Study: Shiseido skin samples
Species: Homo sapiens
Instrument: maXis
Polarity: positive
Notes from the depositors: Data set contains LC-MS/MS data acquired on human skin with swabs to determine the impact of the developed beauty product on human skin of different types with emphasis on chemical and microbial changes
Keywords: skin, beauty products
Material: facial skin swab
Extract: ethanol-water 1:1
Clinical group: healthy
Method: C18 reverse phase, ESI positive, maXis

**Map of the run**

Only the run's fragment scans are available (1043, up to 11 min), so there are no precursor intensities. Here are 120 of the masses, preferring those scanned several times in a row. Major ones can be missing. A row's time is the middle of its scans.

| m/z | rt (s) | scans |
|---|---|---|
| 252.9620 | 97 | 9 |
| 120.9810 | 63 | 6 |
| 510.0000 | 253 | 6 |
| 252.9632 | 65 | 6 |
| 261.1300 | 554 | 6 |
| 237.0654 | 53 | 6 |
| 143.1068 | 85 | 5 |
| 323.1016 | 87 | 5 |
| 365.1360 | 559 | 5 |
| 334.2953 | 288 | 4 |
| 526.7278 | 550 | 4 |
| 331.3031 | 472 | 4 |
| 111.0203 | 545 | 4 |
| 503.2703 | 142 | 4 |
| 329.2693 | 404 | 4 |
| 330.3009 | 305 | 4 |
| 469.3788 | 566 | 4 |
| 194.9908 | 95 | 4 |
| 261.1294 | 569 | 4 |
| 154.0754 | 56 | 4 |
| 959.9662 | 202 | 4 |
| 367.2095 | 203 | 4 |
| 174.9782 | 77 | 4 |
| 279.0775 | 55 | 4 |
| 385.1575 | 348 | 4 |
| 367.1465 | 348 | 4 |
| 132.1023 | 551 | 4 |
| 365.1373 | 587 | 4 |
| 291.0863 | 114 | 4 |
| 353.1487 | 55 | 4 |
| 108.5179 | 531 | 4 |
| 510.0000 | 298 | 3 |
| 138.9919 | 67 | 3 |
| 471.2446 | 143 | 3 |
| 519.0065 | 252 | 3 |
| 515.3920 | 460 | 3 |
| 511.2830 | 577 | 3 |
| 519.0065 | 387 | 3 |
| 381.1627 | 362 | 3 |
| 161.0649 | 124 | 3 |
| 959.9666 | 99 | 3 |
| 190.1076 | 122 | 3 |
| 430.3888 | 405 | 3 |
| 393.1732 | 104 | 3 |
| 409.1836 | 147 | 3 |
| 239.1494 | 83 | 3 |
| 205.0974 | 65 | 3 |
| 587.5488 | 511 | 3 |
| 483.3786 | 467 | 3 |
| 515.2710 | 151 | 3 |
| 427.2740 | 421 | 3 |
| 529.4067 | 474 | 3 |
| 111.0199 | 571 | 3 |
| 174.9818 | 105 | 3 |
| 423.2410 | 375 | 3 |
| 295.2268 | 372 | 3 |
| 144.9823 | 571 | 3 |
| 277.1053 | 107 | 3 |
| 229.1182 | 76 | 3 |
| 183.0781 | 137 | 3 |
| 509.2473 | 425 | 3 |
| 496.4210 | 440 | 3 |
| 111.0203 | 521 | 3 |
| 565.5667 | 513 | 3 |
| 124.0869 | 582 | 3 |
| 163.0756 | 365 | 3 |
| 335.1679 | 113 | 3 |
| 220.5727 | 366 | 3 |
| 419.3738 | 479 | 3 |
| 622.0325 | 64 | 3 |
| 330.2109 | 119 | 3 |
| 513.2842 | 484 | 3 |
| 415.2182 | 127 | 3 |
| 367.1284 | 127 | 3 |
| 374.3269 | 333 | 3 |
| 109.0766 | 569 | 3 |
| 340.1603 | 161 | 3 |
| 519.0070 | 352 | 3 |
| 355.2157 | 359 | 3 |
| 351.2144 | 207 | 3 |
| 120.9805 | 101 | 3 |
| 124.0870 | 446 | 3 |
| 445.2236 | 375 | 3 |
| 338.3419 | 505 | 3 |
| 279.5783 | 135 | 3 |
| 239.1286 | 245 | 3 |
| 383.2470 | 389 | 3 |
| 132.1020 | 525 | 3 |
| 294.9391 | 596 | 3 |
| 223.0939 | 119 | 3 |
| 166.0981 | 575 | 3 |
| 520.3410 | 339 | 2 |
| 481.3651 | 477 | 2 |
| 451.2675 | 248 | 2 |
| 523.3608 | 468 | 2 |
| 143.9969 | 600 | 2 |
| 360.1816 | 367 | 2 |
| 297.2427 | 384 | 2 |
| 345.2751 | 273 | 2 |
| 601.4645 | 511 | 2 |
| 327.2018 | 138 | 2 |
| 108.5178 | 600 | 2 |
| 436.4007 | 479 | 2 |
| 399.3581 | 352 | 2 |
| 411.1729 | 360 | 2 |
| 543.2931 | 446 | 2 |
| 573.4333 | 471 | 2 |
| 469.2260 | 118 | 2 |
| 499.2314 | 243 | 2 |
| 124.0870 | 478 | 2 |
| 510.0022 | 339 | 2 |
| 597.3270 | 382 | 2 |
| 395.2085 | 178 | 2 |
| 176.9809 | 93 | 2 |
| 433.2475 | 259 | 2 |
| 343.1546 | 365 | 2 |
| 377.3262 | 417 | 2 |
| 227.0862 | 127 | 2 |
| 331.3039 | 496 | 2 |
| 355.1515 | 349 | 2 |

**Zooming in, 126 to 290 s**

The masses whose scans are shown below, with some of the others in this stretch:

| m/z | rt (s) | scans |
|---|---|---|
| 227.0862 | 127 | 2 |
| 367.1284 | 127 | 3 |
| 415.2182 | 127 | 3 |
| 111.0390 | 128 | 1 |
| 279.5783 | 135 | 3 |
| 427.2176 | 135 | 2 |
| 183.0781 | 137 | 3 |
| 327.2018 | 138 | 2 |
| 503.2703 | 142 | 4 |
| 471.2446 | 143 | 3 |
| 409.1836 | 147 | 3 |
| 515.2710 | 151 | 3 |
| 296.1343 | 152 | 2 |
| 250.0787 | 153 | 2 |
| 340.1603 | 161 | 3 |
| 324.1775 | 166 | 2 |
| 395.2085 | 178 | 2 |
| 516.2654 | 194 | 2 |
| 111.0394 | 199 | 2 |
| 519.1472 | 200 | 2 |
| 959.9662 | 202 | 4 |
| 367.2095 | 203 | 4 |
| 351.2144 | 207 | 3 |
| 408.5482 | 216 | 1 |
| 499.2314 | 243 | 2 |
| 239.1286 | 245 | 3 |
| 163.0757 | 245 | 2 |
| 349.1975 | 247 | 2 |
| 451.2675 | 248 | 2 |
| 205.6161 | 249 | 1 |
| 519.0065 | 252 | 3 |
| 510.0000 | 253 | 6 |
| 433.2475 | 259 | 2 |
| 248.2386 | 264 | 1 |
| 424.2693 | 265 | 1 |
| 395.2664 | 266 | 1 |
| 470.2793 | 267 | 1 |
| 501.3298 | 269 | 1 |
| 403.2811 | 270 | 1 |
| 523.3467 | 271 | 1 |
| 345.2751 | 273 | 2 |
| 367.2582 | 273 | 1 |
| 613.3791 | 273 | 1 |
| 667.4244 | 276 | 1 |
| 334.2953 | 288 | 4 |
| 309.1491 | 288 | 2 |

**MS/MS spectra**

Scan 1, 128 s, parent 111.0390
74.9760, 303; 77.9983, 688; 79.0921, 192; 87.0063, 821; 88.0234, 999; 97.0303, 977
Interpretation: No confident match or formula.

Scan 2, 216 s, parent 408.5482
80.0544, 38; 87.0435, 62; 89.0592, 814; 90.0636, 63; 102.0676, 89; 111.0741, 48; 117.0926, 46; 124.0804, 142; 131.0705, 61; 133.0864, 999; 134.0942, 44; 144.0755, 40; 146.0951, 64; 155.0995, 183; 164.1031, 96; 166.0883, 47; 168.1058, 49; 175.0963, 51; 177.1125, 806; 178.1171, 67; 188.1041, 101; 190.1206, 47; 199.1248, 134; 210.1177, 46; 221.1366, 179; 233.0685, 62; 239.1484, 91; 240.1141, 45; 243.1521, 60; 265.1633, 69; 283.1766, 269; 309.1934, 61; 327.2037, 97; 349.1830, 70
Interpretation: Fragments with one fitting formula: 89.0592 C4H9O2+, 87.0435 C4H7O2+.

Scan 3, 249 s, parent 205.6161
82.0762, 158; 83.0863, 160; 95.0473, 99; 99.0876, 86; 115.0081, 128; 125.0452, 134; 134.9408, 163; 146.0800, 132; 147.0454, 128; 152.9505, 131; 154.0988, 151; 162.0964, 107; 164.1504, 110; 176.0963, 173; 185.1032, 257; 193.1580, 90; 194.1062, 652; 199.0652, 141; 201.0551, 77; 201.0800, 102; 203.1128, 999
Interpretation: No confident match or formula.

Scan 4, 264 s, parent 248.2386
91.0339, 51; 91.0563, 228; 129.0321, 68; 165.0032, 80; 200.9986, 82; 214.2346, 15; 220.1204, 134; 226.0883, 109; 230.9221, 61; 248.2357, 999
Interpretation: The ion is C17H30N+. A better scan would help confirm this.

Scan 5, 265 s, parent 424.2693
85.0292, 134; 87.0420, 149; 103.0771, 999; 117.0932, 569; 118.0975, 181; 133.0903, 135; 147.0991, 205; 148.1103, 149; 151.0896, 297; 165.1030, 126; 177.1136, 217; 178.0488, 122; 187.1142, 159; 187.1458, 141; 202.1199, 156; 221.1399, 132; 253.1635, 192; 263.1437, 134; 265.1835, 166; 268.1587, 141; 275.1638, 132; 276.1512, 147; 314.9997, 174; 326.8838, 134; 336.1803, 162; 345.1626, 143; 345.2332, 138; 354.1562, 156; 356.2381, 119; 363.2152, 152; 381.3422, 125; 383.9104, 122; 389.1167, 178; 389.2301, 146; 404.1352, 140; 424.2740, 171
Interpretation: Neutral losses: H2O + NH3 to 389.2301. Fragments with one fitting formula: 103.0771 C5H11O2+, 85.0292 C4H5O2+.

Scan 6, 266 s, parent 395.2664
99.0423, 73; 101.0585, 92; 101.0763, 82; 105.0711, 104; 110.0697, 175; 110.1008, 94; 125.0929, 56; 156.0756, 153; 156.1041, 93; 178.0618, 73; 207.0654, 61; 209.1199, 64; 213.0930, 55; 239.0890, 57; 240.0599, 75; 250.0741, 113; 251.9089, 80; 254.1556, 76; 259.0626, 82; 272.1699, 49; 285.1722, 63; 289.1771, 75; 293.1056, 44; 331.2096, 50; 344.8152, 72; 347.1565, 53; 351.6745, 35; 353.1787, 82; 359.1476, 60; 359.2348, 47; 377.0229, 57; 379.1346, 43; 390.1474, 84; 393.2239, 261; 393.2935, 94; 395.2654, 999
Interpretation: Best ion formula, uncertain: C20H35N4O4+. A better scan would help confirm this.

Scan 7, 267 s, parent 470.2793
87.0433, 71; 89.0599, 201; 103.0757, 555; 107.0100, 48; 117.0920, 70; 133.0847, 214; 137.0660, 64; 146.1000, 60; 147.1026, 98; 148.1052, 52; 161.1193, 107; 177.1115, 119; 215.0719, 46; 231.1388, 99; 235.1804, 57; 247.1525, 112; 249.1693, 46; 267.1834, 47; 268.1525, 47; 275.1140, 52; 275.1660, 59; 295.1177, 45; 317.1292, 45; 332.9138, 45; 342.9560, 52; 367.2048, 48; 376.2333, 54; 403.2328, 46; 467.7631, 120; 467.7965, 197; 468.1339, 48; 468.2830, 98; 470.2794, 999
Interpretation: Fragments with one fitting formula: 89.0599 C4H9O2+, 87.0433 C4H7O2+.

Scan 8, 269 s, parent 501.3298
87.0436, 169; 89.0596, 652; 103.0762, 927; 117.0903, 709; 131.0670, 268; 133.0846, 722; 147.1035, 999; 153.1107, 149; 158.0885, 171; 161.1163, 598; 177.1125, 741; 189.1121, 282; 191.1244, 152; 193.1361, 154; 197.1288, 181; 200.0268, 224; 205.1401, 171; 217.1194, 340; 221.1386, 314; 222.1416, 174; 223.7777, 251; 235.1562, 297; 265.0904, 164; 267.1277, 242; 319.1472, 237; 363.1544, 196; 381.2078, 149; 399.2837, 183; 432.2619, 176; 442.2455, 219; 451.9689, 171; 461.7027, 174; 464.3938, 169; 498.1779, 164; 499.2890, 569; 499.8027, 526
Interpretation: Fragments with one fitting formula: 89.0596 C4H9O2+, 87.0436 C4H7O2+.

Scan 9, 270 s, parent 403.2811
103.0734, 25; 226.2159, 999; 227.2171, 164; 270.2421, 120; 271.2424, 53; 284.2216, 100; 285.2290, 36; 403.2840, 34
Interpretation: Best ion formula, uncertain: C20H39N2O6+. Class: Carboxylic acids and derivatives.
Fragment ions: m/z 226.2159 C14H28NO+ (C6H11NO5 lost); m/z 270.2421 C16H32NO2+ (C4H7NO4 lost); m/z 284.2216 C16H30NO3+ (C4H9NO3 lost); m/z 403.2840 C20H39N2O6+ precursor
Candidates for C20H38N2O6 [M+H]+, with the chance of each: CCCCCCCCCCCC(=O)N(CCO)CCN(CC(=O)O)CC(=O)O: 0.28; CCCCCCCCCCCC(=O)NCCN(CCOCC(=O)O)CC(=O)O: 0.10; none of these: 0.62

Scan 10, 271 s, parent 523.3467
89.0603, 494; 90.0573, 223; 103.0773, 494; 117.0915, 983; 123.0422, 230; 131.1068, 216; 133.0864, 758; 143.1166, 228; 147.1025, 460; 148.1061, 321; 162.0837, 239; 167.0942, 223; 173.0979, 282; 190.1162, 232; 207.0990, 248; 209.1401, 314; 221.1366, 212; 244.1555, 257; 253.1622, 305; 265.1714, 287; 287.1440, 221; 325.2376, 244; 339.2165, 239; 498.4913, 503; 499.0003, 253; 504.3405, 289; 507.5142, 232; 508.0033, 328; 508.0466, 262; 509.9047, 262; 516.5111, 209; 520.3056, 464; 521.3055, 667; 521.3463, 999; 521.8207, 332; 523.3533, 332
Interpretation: Fragments with one fitting formula: 103.0773 C5H11O2+, 89.0603 C4H9O2+.

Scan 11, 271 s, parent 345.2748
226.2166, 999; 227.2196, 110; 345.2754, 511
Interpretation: Likely CCCCCCCCCCCC(=O)NCCN(CCO)CC(=O)O or a close isomer (C18H36N2O4, [M+H]+). Class: Carboxylic acids and derivatives.
Fragment ions: m/z 226.2166 C14H28NO+ (C4H9NO3 lost); m/z 345.2754 C18H37N2O4+ precursor

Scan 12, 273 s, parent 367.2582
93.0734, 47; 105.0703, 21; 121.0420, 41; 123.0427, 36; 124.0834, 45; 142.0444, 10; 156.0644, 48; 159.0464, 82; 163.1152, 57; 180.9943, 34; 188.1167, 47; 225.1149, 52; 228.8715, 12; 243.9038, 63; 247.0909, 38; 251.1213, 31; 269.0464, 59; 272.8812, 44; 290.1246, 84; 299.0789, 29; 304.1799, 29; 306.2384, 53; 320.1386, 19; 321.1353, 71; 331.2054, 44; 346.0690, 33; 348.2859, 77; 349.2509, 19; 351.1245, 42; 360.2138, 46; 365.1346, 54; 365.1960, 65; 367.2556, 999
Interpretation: Elutes with scan 11, and together they fit one molecule, C18H36N2O4, as [M+H]+ there and [M+Na]+ here. That would make the ion C18H36N2NaO4+.

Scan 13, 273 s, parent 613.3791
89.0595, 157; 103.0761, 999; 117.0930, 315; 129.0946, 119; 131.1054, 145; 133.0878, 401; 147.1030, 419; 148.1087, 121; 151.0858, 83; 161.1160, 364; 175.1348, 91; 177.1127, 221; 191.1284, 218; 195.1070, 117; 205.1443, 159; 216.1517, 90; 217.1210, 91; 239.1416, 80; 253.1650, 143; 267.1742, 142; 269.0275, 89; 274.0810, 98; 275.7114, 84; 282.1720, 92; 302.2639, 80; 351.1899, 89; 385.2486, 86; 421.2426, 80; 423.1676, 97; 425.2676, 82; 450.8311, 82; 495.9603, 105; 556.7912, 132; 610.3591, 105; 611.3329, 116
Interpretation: Fragments with one fitting formula: 117.0930 C6H13O2+, 89.0595 C4H9O2+.

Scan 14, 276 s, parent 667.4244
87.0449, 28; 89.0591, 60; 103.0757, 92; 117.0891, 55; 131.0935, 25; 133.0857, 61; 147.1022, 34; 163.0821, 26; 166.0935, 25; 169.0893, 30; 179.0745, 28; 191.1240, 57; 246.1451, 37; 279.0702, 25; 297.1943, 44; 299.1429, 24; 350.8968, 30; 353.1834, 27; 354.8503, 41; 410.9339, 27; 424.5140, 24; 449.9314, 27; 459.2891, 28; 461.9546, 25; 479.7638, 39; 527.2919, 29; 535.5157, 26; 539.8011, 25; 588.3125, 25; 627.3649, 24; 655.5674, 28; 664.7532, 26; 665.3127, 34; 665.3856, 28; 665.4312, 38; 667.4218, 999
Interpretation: Fragments with one fitting formula: 89.0591 C4H9O2+, 87.0449 C4H7O2+.

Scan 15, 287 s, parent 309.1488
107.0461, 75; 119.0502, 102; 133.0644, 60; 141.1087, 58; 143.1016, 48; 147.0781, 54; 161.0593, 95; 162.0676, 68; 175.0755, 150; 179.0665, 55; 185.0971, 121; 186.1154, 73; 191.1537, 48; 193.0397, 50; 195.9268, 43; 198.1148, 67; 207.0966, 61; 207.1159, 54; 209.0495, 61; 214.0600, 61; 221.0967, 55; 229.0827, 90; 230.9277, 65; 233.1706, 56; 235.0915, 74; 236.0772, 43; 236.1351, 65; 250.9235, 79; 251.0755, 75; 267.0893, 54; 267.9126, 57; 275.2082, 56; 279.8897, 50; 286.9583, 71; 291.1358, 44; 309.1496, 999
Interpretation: Best ion formula, uncertain: C20H21O3+.

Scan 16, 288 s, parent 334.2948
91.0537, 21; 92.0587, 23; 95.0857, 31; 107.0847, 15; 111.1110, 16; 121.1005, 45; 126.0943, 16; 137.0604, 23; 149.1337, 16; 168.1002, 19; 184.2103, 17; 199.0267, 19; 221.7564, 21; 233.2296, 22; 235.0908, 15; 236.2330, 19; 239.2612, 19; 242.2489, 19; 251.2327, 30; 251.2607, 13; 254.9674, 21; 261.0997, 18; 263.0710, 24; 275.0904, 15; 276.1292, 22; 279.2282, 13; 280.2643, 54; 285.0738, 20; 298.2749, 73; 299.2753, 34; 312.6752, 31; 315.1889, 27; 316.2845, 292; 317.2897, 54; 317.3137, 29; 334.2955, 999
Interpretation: Best ion formula, uncertain: C18H40NO4+.
Fragment ions: m/z 91.0537 C7H7+; m/z 95.0857 C7H11+; m/z 107.0847 C8H11+; m/z 121.1005 C9H13+; m/z 149.1337 C11H17+; m/z 242.2489 C15H32NO+ (C3H8O3 lost); m/z 280.2643 C18H34NO+ (3 H2O lost); m/z 298.2749 C18H36NO2+ (2 H2O lost); m/z 316.2845 C18H38NO3+ (H2O lost); m/z 334.2955 C18H40NO4+ precursor

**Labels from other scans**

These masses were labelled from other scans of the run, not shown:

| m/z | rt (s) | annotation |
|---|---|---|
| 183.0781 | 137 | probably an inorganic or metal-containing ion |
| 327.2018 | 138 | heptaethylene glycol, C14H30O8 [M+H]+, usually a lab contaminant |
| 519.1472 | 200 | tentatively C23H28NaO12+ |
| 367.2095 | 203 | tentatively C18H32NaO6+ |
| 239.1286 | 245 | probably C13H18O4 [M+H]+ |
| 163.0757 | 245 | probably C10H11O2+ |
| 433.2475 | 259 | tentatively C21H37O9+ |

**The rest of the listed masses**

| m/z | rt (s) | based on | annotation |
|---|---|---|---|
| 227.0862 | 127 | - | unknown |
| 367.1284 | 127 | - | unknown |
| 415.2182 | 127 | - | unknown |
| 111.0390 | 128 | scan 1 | unknown |
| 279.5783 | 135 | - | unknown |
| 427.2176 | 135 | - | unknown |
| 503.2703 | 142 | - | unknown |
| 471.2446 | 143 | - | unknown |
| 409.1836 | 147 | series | likely an ethoxylated polymer, one of a series 44.026 Da apart in neutral mass |
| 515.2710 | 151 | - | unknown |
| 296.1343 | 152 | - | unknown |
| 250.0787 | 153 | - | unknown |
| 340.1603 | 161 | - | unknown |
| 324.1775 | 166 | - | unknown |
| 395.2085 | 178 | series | likely an ethoxylated polymer, one of a series 44.026 Da apart in neutral mass |
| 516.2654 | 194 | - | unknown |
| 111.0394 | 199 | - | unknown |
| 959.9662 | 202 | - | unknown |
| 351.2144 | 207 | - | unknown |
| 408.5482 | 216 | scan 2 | unknown |
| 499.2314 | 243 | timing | probably [2M+Na]+ of the molecule that gives 239.1286 (C13H18O4) |
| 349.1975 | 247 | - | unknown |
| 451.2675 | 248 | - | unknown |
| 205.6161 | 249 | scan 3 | unknown |
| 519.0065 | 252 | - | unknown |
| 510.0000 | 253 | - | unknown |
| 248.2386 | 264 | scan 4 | probably C17H30N+ |
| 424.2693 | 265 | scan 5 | unknown |
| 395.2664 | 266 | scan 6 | tentatively C20H35N4O4+ |
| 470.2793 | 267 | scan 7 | unknown |
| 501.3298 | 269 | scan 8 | unknown |
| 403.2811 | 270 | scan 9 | tentatively C20H39N2O6+ |
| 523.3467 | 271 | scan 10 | unknown |
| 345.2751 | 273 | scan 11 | likely CCCCCCCCCCCC(=O)NCCN(CCO)CC(=O)O or an isomer, C18H36N2O4 [M+H]+, usually a lab contaminant |
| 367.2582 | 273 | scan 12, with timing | probably [M+Na]+ of the molecule that gives 345.2751 (likely CCCCCCCCCCCC(=O)NCCN(CCO)CC(=O)O or an isomer), usually a lab contaminant |
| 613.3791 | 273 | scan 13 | unknown |
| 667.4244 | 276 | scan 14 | unknown |
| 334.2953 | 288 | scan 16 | tentatively C18H40NO4+ |
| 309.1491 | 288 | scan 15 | tentatively C20H21O3+ |

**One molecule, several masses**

- At 245 s, 2 masses probably come from one molecule, C13H18O4: 239.1286 [M+H]+ and 499.2314 [2M+Na]+.
- At 273 s, 2 masses probably come from one molecule, likely CCCCCCCCCCCC(=O)NCCN(CCO)CC(=O)O or an isomer (C18H36N2O4), usually a lab contaminant: 345.2751 [M+H]+ and 367.2582 [M+Na]+.